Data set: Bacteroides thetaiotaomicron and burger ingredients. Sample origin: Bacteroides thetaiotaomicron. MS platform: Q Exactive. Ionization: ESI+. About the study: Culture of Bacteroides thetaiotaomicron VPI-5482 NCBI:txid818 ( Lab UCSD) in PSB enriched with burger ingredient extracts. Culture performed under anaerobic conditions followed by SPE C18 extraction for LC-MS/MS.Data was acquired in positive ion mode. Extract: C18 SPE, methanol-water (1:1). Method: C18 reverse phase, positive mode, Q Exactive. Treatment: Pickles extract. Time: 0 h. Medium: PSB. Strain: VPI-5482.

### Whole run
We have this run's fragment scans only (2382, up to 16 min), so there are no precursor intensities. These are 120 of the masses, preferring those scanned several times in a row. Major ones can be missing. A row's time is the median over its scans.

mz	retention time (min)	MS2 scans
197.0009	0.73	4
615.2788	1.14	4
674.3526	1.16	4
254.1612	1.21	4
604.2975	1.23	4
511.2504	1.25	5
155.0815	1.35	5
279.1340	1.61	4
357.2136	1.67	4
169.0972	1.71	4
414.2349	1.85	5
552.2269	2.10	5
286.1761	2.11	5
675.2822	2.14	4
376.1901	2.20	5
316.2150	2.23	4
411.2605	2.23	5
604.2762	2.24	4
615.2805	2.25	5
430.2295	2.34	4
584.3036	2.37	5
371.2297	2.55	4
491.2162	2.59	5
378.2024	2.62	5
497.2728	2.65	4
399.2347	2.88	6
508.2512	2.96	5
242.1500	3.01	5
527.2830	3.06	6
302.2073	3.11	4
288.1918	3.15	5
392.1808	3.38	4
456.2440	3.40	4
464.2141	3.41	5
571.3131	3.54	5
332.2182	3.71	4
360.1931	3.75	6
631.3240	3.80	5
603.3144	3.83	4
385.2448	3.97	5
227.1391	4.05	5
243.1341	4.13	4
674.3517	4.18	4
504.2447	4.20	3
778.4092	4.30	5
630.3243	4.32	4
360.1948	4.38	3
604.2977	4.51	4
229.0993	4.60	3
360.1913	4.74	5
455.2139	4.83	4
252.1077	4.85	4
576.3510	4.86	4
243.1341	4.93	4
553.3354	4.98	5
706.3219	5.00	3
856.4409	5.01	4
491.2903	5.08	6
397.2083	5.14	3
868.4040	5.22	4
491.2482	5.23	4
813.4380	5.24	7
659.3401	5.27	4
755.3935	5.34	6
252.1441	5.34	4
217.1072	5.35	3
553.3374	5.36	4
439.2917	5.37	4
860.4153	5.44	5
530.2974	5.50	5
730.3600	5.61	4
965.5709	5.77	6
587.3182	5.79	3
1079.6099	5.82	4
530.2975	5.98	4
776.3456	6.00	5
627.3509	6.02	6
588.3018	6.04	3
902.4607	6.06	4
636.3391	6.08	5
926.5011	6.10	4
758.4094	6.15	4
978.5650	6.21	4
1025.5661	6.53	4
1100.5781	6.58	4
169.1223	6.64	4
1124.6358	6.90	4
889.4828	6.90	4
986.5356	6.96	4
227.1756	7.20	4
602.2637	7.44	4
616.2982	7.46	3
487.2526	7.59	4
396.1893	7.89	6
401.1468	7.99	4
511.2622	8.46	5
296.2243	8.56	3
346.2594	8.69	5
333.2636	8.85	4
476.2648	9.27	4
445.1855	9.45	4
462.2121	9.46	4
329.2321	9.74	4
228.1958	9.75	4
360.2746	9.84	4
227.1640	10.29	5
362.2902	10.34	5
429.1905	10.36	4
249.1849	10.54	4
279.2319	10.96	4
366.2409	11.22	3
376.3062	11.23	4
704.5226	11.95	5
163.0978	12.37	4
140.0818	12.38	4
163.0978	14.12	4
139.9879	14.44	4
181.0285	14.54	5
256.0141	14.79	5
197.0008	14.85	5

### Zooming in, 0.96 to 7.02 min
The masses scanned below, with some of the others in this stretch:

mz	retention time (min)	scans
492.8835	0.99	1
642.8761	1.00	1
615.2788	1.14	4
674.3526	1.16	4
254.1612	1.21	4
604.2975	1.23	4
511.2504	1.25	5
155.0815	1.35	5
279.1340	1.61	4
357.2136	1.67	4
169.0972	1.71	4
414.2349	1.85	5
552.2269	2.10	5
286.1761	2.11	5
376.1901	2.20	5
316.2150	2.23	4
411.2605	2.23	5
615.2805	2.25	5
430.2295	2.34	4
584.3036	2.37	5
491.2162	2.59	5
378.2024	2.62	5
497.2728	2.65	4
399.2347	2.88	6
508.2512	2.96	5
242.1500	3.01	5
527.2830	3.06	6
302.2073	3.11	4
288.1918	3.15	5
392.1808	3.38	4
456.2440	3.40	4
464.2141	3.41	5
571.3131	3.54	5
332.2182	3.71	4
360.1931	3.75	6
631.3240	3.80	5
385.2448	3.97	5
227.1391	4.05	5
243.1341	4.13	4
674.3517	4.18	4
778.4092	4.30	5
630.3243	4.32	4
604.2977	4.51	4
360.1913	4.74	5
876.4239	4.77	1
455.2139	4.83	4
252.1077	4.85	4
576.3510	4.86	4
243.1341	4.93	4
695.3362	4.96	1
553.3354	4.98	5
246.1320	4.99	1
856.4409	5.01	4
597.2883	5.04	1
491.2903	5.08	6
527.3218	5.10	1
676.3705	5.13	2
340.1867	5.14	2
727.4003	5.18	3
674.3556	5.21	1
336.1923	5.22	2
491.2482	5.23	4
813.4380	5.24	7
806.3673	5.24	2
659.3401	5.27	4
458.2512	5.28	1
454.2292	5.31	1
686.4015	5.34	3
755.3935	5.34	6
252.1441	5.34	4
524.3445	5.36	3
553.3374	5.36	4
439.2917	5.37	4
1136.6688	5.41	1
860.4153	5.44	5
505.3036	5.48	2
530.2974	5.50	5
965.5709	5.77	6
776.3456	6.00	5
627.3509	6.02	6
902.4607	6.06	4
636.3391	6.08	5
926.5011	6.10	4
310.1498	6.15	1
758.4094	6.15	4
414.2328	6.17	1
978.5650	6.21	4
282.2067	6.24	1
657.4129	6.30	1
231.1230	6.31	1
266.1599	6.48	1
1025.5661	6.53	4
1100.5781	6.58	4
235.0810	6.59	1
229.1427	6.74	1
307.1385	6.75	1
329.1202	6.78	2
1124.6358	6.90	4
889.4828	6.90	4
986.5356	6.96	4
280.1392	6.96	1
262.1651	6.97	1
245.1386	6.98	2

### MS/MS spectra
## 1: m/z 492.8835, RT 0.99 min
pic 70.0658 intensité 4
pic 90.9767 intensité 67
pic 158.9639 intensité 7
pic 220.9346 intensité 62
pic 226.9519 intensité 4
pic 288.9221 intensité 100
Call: Likely inorganic or metal-containing ion.

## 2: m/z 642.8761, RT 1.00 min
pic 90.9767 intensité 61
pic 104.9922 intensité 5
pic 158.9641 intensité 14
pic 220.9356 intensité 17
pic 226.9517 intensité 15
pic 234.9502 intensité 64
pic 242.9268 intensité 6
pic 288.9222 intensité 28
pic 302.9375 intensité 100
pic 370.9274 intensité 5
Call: Likely inorganic or metal-containing ion.

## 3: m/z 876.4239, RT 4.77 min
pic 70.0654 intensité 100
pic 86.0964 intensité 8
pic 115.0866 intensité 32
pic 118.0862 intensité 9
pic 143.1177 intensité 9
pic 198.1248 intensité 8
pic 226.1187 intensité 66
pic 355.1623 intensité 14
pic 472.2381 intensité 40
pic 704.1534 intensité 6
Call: Small ions: 143.1177 C7H15N2O+, 118.0862 C5H12NO2+, 115.0866 C5H11N2O+, 86.0964 C5H12N+, 70.0654 C4H8N+.

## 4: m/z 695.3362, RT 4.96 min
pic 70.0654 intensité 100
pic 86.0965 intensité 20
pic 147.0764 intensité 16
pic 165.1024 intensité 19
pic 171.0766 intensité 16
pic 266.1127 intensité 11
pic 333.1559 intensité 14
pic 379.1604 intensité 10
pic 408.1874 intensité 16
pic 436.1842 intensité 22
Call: Ion formula probably C30H47N8O11+.
Fragment ions:
70.0654 C4H8N+
86.0965 C5H12N+
147.0764 C5H11N2O3+
165.1024 C9H13N2O+
171.0766 C7H11N2O3+
266.1127 C12H16N3O4+
333.1559 C16H21N4O4+

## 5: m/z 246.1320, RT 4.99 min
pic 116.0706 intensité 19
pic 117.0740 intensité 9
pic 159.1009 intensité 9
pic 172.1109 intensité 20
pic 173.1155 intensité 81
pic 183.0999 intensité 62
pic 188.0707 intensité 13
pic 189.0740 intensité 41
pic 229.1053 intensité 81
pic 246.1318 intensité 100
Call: Ion formula probably C14H17N2O2+. The selected precursor is its M+1 isotope peak.

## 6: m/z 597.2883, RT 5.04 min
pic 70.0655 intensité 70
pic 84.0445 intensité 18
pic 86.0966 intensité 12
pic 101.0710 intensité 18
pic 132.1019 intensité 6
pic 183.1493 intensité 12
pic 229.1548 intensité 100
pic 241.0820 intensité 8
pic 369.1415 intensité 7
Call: Ion C26H41N6O10+, likely [M+H]+ of C26H40N6O10; structure open.
Fragment ions:
70.0655 C4H8N+
84.0445 C4H6NO+
86.0966 C5H12N+
101.0710 C4H9N2O+
132.1019 C6H14NO2+
183.1493 C10H19N2O+
229.1548 C11H21N2O3+
241.0820 C10H13N2O5+
369.1415 C15H21N4O7+

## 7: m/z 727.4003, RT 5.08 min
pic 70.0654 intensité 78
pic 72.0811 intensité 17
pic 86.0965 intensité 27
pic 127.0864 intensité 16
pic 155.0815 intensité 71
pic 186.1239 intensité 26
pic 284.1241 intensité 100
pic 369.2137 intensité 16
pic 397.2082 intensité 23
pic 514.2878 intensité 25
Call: Ion formula probably C32H55N8O11+.
Fragment ions:
70.0654 C4H8N+
72.0811 C4H10N+
86.0965 C5H12N+
127.0864 C6H11N2O+
155.0815 C7H11N2O2+
186.1239 C8H16N3O2+
284.1241 C12H18N3O5+
514.2878 C23H40N5O8+

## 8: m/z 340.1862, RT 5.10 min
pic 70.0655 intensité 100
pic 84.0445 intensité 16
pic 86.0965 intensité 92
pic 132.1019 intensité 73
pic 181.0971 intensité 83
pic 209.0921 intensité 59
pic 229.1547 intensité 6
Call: [M+H]+ of C16H25N3O5; a weak lead is CCC(C)C(NC(=O)C1CCC(=O)N1)C(=O)N1CCCC1C(=O)O or something close to it.
Chance of each structure for C16H25N3O5 [M+H]+:
CCC(C)C(NC(=O)C1CCC(=O)N1)C(=O)N1CCCC1C(=O)O 0.06
CC(C)CC(NC(=O)C1CCCN1C(=O)C1CCC(=O)N1)C(=O)O (in silico) 0.03
CCC(C)C(NC(=O)C1CCCN1C(=O)C1CCC(=O)N1)C(=O)O (in silico) 0.03
something else 0.88
Fragment ions:
70.0655 C4H8N+
84.0445 C4H6NO+
86.0965 C5H12N+
132.1019 C6H14NO2+
181.0971 C9H13N2O2+ (loss of C7H13NO3)
209.0921 C10H13N2O3+ (loss of C6H13NO2)
229.1547 C11H21N2O3+ (loss of C5H5NO2)

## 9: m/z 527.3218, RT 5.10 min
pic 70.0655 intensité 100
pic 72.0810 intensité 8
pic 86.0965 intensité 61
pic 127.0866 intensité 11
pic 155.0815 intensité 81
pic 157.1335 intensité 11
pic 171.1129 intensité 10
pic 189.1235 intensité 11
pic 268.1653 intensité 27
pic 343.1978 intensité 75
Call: Small ions: 171.1129 C8H15N2O2+, 157.1335 C8H17N2O+, 155.0815 C7H11N2O2+, 127.0866 C6H11N2O+, 86.0965 C5H12N+, 72.0810 C4H10N+, 70.0655 C4H8N+.

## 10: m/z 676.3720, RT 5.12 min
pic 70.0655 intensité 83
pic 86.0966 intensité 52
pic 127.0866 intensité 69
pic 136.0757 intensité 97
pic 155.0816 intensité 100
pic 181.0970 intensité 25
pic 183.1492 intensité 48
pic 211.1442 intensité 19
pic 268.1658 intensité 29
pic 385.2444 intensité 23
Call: Small ions: 155.0816 C7H11N2O2+, 136.0757 C8H10NO+, 127.0866 C6H11N2O+, 86.0966 C5H12N+, 70.0655 C4H8N+.

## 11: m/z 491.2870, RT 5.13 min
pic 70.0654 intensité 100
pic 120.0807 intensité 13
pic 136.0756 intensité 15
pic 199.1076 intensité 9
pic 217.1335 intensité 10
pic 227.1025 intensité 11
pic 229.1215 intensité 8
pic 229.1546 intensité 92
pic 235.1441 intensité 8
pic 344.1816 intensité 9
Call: Ion C25H39N4O6+, likely [M+H]+ of C25H38N4O6; structure open.
Chance of each structure for C25H38N4O6 [M+H]+:
tyrosyl-l-valyl-l-prolyl-l-leucine, CC(C)CC(NC(=O)C1CCCN1C(=O)C(NC(=O)C(N)Cc1ccc(O)cc1)C(C)C)C(=O)O 0.18
CCC(C)C(NC(=O)C1CCCN1C(=O)C(NC(=O)C(N)Cc1ccc(O)cc1)C(C)C)C(=O)O (in silico) 0.03
something else 0.79
Fragment ions:
70.0654 C4H8N+
120.0807 C8H10N+
136.0756 C8H10NO+
199.1076 C9H15N2O3+
217.1335 C13H17N2O+
227.1025 C10H15N2O4+
229.1215 C15H17O2+
229.1546 C11H21N2O3+
235.1441 C13H19N2O2+
344.1816 C15H26N3O6+ (loss of C10H13N)

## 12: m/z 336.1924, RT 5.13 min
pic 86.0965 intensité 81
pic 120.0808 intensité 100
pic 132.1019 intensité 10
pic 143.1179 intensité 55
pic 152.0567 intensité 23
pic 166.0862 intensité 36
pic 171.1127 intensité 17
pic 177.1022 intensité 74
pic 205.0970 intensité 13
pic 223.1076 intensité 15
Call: [M+H]+ of C17H25N3O4; a weak lead is Gly-Leu-Phe, CC(C)CC(NC(=O)CN)C(=O)NC(Cc1ccccc1)C(=O)O or something close to it.
Chance of each structure for C17H25N3O4 [M+H]+:
Gly-Leu-Phe, CC(C)CC(NC(=O)CN)C(=O)NC(Cc1ccccc1)C(=O)O 0.29
Gly-Phe-Leu, CC(C)CC(NC(=O)C(Cc1ccccc1)NC(=O)CN)C(=O)O 0.05
Gly-Phe-Ile, CCC(C)C(NC(=O)C(Cc1ccccc1)NC(=O)CN)C(=O)O 0.05
Gly-Ile-Phe, CCC(C)C(NC(=O)CN)C(=O)NC(Cc1ccccc1)C(=O)O 0.05
something else 0.56
Fragment ions:
86.0965 C5H12N+
120.0808 C8H10N+
132.1019 C6H14NO2+
143.1179 C7H15N2O+ (loss of C10H11NO3)
166.0862 C9H12NO2+ (loss of C8H14N2O2)
171.1127 C8H15N2O2+ (loss of C9H11NO2)
177.1022 C10H13N2O+ (loss of C7H13NO3)
205.0970 C11H13N2O2+ (loss of C6H13NO2)
223.1076 C11H15N2O3+ (loss of C6H11NO)

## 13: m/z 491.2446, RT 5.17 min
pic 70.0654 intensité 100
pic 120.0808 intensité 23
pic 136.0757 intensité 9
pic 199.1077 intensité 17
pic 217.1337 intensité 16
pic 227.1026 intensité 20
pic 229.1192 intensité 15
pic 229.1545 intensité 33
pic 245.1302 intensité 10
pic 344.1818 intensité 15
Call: Small ions: 136.0757 C8H10NO+, 120.0808 C8H10N+, 70.0654 C4H8N+.

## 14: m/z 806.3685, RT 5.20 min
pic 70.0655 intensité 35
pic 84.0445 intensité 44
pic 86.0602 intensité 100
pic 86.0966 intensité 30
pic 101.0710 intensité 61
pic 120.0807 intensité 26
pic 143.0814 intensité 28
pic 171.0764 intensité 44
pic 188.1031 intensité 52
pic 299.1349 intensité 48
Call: Small ions: 171.0764 C7H11N2O3+, 143.0814 C6H11N2O2+, 120.0807 C8H10N+, 101.0710 C4H9N2O+, 86.0966 C5H12N+, 86.0602 C4H8NO+, 84.0445 C4H6NO+, 70.0655 C4H8N+.

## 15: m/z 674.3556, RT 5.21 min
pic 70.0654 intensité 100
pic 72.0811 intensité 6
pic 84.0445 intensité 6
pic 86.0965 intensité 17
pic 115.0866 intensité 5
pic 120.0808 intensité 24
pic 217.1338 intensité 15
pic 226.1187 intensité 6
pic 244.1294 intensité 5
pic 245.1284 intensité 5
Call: Small ions: 120.0808 C8H10N+, 115.0866 C5H11N2O+, 86.0965 C5H12N+, 84.0445 C4H6NO+, 72.0811 C4H10N+, 70.0654 C4H8N+.

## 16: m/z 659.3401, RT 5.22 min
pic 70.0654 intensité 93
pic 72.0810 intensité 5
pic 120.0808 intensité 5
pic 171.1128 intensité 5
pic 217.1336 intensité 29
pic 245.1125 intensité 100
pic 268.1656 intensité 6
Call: [M+H]+ of C32H46N6O9; probably CC(NC(=O)C(N)C(C)C)C(=O)N1CCCC1C(=O)NC(Cc1ccccc1)C(=O)N1CCCC1C(=O)NC(CCC(=O)O)C(=O)O or a near isomer.
Fragment ions:
70.0654 C4H8N+
72.0810 C4H10N+
120.0808 C8H10N+
171.1128 C8H15N2O2+
217.1336 C13H17N2O+
245.1125 C10H17N2O5+
268.1656 C13H22N3O3+

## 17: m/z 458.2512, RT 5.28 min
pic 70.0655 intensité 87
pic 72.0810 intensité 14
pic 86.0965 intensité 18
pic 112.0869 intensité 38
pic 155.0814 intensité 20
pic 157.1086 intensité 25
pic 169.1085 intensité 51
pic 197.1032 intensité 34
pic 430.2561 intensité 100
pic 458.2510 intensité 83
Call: Ion formula probably C22H32N7O4+. Class: Carboxylic acids and derivatives.
Chance of each structure for C22H31N7O4 [M+H]+:
N=C(N)NCCCC1NC(=O)CNC(=O)C2CCCN2C(=O)C(Cc2ccccc2)NC1=O (in silico) 0.08
N=C(N)NCCCC1NC(=O)C(Cc2ccccc2)NC(=O)C2CCCN2C(=O)CNC1=O (in silico) 0.04
something else 0.88
Fragment ions:
70.0655 C4H8N+
72.0810 C4H10N+
86.0965 C5H12N+
112.0869 C5H10N3+
155.0814 C7H11N2O2+
157.1086 C6H13N4O+
169.1085 C7H13N4O+
197.1032 C8H13N4O2+
430.2561 C21H32N7O3+ (loss of CO)
458.2510 precursor

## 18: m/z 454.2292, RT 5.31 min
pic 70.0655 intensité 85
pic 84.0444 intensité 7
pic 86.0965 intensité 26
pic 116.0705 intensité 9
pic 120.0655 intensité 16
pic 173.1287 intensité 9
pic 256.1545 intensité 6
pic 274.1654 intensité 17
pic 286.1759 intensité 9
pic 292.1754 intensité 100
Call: Ion formula probably C19H36NO11+. The call may need more than this one scan.
Fragment ions:
256.1545 C13H22NO4+ (loss of C6H14O7)
274.1654 C13H24NO5+ (loss of C6H12O6)
292.1754 C13H26NO6+ (loss of C6H10O5)

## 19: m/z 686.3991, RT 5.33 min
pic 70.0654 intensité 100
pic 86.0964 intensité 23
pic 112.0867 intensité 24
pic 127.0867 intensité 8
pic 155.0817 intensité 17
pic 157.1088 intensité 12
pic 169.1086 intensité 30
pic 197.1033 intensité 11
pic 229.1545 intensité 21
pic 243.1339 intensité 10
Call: Ion C33H52N9O7+, likely [M+H]+ of C33H51N9O7; structure open.
Chance of each structure for C33H51N9O7 [M+H]+:
CCC(C)C(NC(=O)C1CCCN1C(=O)C(Cc1ccccc1)NC(=O)C1CCCN1C(=O)CNC(=O)C(N)CCCNC(=N)N)C(=O)O 0.47
CC(C)CC(NC(=O)C1CCCN1C(=O)C(Cc1ccccc1)NC(=O)C1CCCN1C(=O)CNC(=O)C(N)CCCNC(=N)N)C(=O)O (in silico) 0.03
something else 0.50
Fragment ions:
70.0654 C4H8N+
86.0964 C5H12N+
112.0867 C5H10N3+
127.0867 C6H11N2O+
155.0817 C7H11N2O2+
157.1088 C6H13N4O+
169.1086 C7H13N4O+
197.1033 C8H13N4O2+
229.1545 C11H21N2O3+
243.1339 C11H19N2O4+

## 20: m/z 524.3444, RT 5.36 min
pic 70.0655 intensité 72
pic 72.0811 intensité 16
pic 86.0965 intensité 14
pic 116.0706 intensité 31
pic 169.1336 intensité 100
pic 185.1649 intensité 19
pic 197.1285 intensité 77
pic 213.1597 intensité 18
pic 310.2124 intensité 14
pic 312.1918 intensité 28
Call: [M+H]+ of C26H45N5O6; a weak lead is CC(C)CC(NC(=O)C(N)C(C)C)C(=O)N1CCCC1C(=O)NC(C(=O)N1CCCC1C(=O)O)C(C)C or something close to it.
Fragment ions:
70.0655 C4H8N+
72.0811 C4H10N+
86.0965 C5H12N+
116.0706 C5H10NO2+
169.1336 C9H17N2O+
185.1649 C10H21N2O+
197.1285 C10H17N2O2+
213.1597 C11H21N2O2+
310.2124 C16H28N3O3+
312.1918 C15H26N3O4+

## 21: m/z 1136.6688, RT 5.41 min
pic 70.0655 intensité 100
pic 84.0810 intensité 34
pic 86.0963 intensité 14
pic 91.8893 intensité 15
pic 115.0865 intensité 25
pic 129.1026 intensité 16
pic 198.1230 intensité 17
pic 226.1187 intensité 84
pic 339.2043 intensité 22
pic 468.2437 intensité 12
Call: Small ions: 129.1026 C6H13N2O+, 115.0865 C5H11N2O+, 86.0963 C5H12N+, 84.0810 C5H10N+, 70.0655 C4H8N+.

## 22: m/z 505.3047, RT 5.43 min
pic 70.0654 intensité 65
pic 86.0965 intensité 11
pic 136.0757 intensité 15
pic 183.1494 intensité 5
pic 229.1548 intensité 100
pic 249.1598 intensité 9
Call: [M+H]+ of C26H40N4O6; a weak lead is CCC(C)C(NC(=O)C1CCCN1C(=O)C(NC(=O)C(N)Cc1ccc(O)cc1)C(C)CC)C(=O)O or something close to it.
Fragment ions:
70.0654 C4H8N+
86.0965 C5H12N+
136.0757 C8H10NO+
183.1494 C10H19N2O+
229.1548 C11H21N2O3+
249.1598 C14H21N2O2+

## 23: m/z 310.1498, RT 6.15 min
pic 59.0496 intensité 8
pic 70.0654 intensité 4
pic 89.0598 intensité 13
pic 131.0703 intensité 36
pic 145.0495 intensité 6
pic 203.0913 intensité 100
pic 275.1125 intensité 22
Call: Ion C12H24NO8+, likely [M+NH4]+ of C12H20O8; structure open.
Fragment ions:
59.0496 C3H7O+
89.0598 C4H9O2+
131.0703 C6H11O3+ (loss of C6H13NO5)
145.0495 C6H9O4+ (loss of C6H15NO4)
203.0913 C9H15O5+ (loss of C3H9NO3)
275.1125 C12H19O7+ (loss of H2O + NH3)

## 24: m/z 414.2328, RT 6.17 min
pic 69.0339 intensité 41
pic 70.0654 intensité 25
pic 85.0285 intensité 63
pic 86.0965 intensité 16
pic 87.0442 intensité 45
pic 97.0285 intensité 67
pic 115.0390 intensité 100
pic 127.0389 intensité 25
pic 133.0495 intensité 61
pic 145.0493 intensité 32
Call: Ion formula C17H36NO10+; adduct and structure open.
Fragment ions:
69.0339 C4H5O+
85.0285 C4H5O2+
87.0442 C4H7O2+
97.0285 C5H5O2+
115.0390 C5H7O3+
127.0389 C6H7O3+
133.0495 C5H9O4+
145.0493 C6H9O4+

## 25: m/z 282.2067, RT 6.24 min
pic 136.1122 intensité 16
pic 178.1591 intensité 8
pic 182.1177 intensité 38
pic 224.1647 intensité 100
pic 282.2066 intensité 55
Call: C16H28NO3+ fits the precursor's mass; [M+H]+ of C16H27NO3. Structure not assigned.
Fragment ions:
136.1122 C9H14N+ (loss of C7H14O3)
178.1591 C12H20N+ (loss of C4H8O3)
182.1177 C10H16NO2+ (loss of C6H12O)
224.1647 C13H22NO2+ (loss of C3H6O)
282.2066 precursor

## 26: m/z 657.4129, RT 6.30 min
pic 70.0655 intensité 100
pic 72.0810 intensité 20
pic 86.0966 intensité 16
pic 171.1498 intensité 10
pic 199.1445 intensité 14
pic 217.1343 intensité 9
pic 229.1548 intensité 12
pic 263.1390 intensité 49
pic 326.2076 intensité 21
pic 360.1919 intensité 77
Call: Small ions: 171.1498 C9H19N2O+, 86.0966 C5H12N+, 72.0810 C4H10N+, 70.0655 C4H8N+.

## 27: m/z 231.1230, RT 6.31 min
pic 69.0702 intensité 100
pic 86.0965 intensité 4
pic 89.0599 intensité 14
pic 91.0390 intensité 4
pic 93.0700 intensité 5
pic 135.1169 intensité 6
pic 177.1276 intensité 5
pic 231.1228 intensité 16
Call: Ion formula C11H19O5+; adduct and structure open.
Fragment ions:
69.0702 C5H9+ (loss of C6H10O5)
89.0599 C4H9O2+ (loss of C7H10O3)
91.0390 C3H7O3+ (loss of C8H12O2)
93.0700 C7H9+ (loss of C4H10O5)
135.1169 C10H15+ (loss of CH4O5)
231.1228 precursor

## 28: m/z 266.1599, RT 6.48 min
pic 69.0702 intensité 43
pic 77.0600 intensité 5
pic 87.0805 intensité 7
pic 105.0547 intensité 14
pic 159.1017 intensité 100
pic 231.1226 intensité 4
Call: Ion formula C11H24NO6+; adduct and structure open.
Fragment ions:
69.0702 C5H9+ (loss of C6H15NO6)
77.0600 C3H9O2+ (loss of C8H15NO4)
87.0805 C5H11O+ (loss of C6H13NO5)
105.0547 C4H9O3+ (loss of C7H15NO3)
159.1017 C8H15O3+ (loss of C3H9NO3)
231.1226 C11H19O5+ (loss of H2O + NH3)

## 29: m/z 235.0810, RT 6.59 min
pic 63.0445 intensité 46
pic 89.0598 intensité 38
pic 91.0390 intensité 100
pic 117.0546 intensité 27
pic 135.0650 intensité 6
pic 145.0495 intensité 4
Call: Ion formula C9H15O7+; adduct and structure open.
Fragment ions:
63.0445 C2H7O2+ (loss of C7H8O5)
89.0598 C4H9O2+ (loss of C5H6O5)
91.0390 C3H7O3+ (loss of C6H8O4)
117.0546 C5H9O3+ (loss of C4H6O4)
135.0650 C5H11O4+ (loss of C4H4O3)
145.0495 C6H9O4+ (loss of C3H6O3)

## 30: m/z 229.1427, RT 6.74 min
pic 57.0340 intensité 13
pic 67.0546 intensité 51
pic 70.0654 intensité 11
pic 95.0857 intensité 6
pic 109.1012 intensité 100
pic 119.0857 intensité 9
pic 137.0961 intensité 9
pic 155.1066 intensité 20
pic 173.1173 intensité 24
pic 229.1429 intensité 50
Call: Small ions: 173.1173 C9H17O3+, 155.1066 C9H15O2+, 137.0961 C9H13O+, 109.1012 C8H13+, 95.0857 C7H11+, 70.0654 C4H8N+, 67.0546 C5H7+, 57.0340 C3H5O+.

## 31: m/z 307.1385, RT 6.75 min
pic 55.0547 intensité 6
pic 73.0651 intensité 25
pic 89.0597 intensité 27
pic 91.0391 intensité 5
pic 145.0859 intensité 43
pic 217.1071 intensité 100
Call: Ion formula C13H23O8+; adduct and structure open.
Fragment ions:
55.0547 C4H7+
73.0651 C4H9O+
89.0597 C4H9O2+
91.0391 C3H7O3+
145.0859 C7H13O3+ (loss of C6H10O5)
217.1071 C10H17O5+ (loss of C3H6O3)

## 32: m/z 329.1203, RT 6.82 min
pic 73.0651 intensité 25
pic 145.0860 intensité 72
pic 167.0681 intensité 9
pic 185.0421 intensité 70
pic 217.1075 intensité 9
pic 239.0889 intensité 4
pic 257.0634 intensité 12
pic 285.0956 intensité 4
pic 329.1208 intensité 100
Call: Ion C13H22NaO8+, likely [M+Na]+ of C13H22O8; structure open.
Fragment ions:
73.0651 C4H9O+
145.0860 C7H13O3+ (loss of C6H9NaO5)
167.0681 C7H12NaO3+ (loss of C6H10O5)
185.0421 C6H10NaO5+ (loss of C7H12O3)
217.1075 C10H17O5+ (loss of C3H5NaO3)
239.0889 C10H16NaO5+ (loss of C3H6O3)
257.0634 C9H14NaO7+ (loss of C4H8O)
285.0956 C11H18NaO7+ (loss of C2H4O)
329.1208 precursor

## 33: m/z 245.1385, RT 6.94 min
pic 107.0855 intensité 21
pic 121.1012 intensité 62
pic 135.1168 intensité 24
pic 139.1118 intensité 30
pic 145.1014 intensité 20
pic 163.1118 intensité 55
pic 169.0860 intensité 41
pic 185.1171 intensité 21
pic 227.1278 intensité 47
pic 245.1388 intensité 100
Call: Precursor ion composition C12H21O5+; no structure assigned.
Fragment ions:
107.0855 C8H11+ (loss of C4H10O5)
121.1012 C9H13+ (loss of C3H8O5)
135.1168 C10H15+ (loss of C2H6O5)
139.1118 C9H15O+ (loss of C3H6O4)
145.1014 C11H13+
163.1118 C11H15O+
169.0860 C9H13O3+ (loss of C3H8O2)
185.1171 C10H17O3+ (loss of C2H4O2)
227.1278 C12H19O4+ (loss of H2O)
245.1388 precursor

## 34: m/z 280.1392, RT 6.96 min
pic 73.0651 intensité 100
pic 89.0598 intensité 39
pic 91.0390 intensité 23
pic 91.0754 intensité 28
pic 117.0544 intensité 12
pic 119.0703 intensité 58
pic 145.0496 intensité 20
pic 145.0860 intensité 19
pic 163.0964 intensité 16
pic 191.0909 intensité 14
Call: Ion formula C11H22NO7+; adduct and structure open.
Fragment ions:
73.0651 C4H9O+
89.0598 C4H9O2+ (loss of C7H13NO5)
91.0390 C3H7O3+ (loss of C8H15NO4)
91.0754 C4H11O2+ (loss of C7H11NO5)
117.0544 C5H9O3+ (loss of C6H13NO4)
119.0703 C5H11O3+ (loss of C6H11NO4)
145.0496 C6H9O4+ (loss of C5H13NO3)
145.0860 C7H13O3+ (loss of C4H9NO4)
163.0964 C7H15O4+ (loss of C4H7NO3)
191.0909 C8H15O5+ (loss of C3H7NO2)

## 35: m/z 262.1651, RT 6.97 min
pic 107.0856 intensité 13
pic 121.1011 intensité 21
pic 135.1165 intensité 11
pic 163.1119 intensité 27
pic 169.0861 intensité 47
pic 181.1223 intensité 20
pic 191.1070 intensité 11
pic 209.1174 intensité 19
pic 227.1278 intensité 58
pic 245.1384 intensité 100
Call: Ion formula C12H24NO5+; adduct and structure open.
Fragment ions:
107.0856 C8H11+
121.1011 C9H13+
135.1165 C10H15+
163.1119 C11H15O+
169.0861 C9H13O3+
181.1223 C11H17O2+
191.1070 C12H15O2+
209.1174 C12H17O3+ (loss of 2 H2O + NH3)
227.1278 C12H19O4+ (loss of H2O + NH3)
245.1384 C12H21O5+ (loss of NH3)

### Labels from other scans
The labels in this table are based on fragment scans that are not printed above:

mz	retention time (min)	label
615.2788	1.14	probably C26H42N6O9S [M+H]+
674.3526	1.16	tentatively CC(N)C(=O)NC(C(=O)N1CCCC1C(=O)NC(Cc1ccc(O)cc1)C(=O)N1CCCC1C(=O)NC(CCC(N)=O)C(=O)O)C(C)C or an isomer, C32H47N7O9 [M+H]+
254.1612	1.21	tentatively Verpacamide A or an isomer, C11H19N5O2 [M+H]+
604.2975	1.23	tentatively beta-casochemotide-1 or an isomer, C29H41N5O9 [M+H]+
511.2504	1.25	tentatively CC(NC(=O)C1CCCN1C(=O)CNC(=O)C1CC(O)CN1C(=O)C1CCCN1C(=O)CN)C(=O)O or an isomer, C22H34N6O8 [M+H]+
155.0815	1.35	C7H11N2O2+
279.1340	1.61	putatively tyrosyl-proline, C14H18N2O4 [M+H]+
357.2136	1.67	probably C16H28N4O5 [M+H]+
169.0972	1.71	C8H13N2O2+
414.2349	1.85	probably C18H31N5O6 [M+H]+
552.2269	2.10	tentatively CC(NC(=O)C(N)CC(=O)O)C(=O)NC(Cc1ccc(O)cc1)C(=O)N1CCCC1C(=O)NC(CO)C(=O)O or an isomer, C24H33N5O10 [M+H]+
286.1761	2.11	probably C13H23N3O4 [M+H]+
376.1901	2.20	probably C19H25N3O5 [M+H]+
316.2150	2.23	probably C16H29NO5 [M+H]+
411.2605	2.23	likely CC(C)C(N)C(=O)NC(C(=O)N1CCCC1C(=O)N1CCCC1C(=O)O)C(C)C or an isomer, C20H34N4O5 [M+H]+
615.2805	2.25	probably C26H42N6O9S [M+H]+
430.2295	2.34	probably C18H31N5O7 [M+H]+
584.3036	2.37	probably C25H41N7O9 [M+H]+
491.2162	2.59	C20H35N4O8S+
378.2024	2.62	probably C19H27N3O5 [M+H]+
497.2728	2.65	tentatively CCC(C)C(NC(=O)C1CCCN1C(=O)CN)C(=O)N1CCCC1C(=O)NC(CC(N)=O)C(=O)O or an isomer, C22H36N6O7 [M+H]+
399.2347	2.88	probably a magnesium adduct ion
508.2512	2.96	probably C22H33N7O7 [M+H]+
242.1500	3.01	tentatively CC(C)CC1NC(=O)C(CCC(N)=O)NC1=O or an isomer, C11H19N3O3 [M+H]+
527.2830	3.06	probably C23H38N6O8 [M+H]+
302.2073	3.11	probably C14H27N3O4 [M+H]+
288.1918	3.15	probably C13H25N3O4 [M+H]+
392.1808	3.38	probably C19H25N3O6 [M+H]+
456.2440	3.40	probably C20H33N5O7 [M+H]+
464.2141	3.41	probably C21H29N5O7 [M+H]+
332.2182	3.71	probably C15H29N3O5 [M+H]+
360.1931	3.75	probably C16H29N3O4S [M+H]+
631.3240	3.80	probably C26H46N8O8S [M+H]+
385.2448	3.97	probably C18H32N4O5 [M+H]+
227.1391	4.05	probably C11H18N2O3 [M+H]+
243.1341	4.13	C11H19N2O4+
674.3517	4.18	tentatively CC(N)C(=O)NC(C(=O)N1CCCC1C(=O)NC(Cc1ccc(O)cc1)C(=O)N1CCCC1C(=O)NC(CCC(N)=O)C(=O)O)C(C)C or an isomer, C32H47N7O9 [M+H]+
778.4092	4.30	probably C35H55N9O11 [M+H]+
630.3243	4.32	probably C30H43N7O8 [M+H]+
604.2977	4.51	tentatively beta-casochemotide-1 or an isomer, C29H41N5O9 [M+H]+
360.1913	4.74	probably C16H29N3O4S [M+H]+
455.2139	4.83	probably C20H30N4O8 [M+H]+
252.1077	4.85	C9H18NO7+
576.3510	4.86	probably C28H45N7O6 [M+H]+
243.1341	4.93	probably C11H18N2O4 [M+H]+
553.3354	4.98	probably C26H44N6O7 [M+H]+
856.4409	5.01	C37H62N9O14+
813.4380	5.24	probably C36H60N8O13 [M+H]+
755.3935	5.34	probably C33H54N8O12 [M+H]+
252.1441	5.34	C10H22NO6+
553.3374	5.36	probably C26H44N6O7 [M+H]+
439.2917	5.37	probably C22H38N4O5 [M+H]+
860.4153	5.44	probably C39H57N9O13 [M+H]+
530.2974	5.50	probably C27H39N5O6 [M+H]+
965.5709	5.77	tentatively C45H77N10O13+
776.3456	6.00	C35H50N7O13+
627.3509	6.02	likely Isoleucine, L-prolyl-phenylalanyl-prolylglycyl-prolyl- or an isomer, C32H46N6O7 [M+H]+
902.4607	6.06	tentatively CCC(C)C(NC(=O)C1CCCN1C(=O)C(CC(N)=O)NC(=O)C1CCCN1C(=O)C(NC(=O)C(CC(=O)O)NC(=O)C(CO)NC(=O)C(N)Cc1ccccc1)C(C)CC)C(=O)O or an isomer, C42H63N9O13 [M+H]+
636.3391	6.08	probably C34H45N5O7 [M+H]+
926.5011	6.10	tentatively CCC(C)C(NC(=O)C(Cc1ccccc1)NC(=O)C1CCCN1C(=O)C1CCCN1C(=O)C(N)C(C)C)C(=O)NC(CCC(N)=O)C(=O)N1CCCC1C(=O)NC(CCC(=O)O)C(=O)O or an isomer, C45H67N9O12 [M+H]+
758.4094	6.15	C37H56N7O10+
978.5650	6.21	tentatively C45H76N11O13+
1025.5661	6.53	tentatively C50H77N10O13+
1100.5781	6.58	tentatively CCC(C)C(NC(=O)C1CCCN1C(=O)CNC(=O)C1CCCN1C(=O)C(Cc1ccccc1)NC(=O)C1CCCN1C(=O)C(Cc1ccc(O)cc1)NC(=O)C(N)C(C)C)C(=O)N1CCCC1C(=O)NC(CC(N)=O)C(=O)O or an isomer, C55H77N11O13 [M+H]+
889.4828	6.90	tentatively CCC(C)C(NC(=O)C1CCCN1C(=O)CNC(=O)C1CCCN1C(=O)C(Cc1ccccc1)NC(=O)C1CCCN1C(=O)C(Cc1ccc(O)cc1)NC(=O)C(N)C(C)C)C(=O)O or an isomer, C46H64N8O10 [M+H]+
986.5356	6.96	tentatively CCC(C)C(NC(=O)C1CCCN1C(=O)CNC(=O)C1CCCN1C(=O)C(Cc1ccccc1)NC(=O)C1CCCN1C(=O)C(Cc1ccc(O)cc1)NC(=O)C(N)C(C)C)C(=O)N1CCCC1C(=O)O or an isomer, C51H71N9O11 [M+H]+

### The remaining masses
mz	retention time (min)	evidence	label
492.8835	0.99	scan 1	probably an inorganic or metal-containing ion
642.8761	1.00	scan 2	probably an inorganic or metal-containing ion
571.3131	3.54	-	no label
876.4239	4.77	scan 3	no label
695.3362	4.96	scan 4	tentatively C30H47N8O11+
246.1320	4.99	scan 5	perhaps an isotope peak of C14H17N2O2+
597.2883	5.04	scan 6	probably C26H40N6O10 [M+H]+
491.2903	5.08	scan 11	probably C25H38N4O6 [M+H]+
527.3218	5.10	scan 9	no label
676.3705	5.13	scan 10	no label
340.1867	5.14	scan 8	tentatively CCC(C)C(NC(=O)C1CCC(=O)N1)C(=O)N1CCCC1C(=O)O or an isomer, C16H25N3O5 [M+H]+
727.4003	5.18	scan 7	tentatively C32H55N8O11+
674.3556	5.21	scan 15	no label
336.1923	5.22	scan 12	tentatively Gly-Leu-Phe or an isomer, C17H25N3O4 [M+H]+
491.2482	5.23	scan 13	no label
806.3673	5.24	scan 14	no label
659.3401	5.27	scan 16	likely CC(NC(=O)C(N)C(C)C)C(=O)N1CCCC1C(=O)NC(Cc1ccccc1)C(=O)N1CCCC1C(=O)NC(CCC(=O)O)C(=O)O or an isomer, C32H46N6O9 [M+H]+
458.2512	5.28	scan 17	tentatively C22H32N7O4+
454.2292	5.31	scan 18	tentatively C19H36NO11+
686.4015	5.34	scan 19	probably C33H51N9O7 [M+H]+
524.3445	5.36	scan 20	tentatively CC(C)CC(NC(=O)C(N)C(C)C)C(=O)N1CCCC1C(=O)NC(C(=O)N1CCCC1C(=O)O)C(C)C or an isomer, C26H45N5O6 [M+H]+
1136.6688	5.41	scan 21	no label
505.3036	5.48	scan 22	tentatively CCC(C)C(NC(=O)C1CCCN1C(=O)C(NC(=O)C(N)Cc1ccc(O)cc1)C(C)CC)C(=O)O or an isomer, C26H40N4O6 [M+H]+
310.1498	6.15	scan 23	probably C12H20O8 [M+NH4]+
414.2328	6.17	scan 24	C17H36NO10+
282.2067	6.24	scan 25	probably C16H27NO3 [M+H]+
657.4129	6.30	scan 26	no label
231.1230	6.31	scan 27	C11H19O5+
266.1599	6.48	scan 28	C11H24NO6+
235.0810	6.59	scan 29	C9H15O7+
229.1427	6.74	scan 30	no label
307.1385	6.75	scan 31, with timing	probably [M+H]+ of the molecule that gives 329.1202 (C13H22O8)
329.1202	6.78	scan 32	probably C13H22O8 [M+Na]+
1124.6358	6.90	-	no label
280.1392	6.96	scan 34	C11H22NO7+
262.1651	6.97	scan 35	C12H24NO5+
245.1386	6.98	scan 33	C12H21O5+

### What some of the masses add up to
- At 6.78 min, 2 masses probably come from one molecule, C13H22O8: 329.1202 [M+Na]+ and 307.1385 [M+H]+.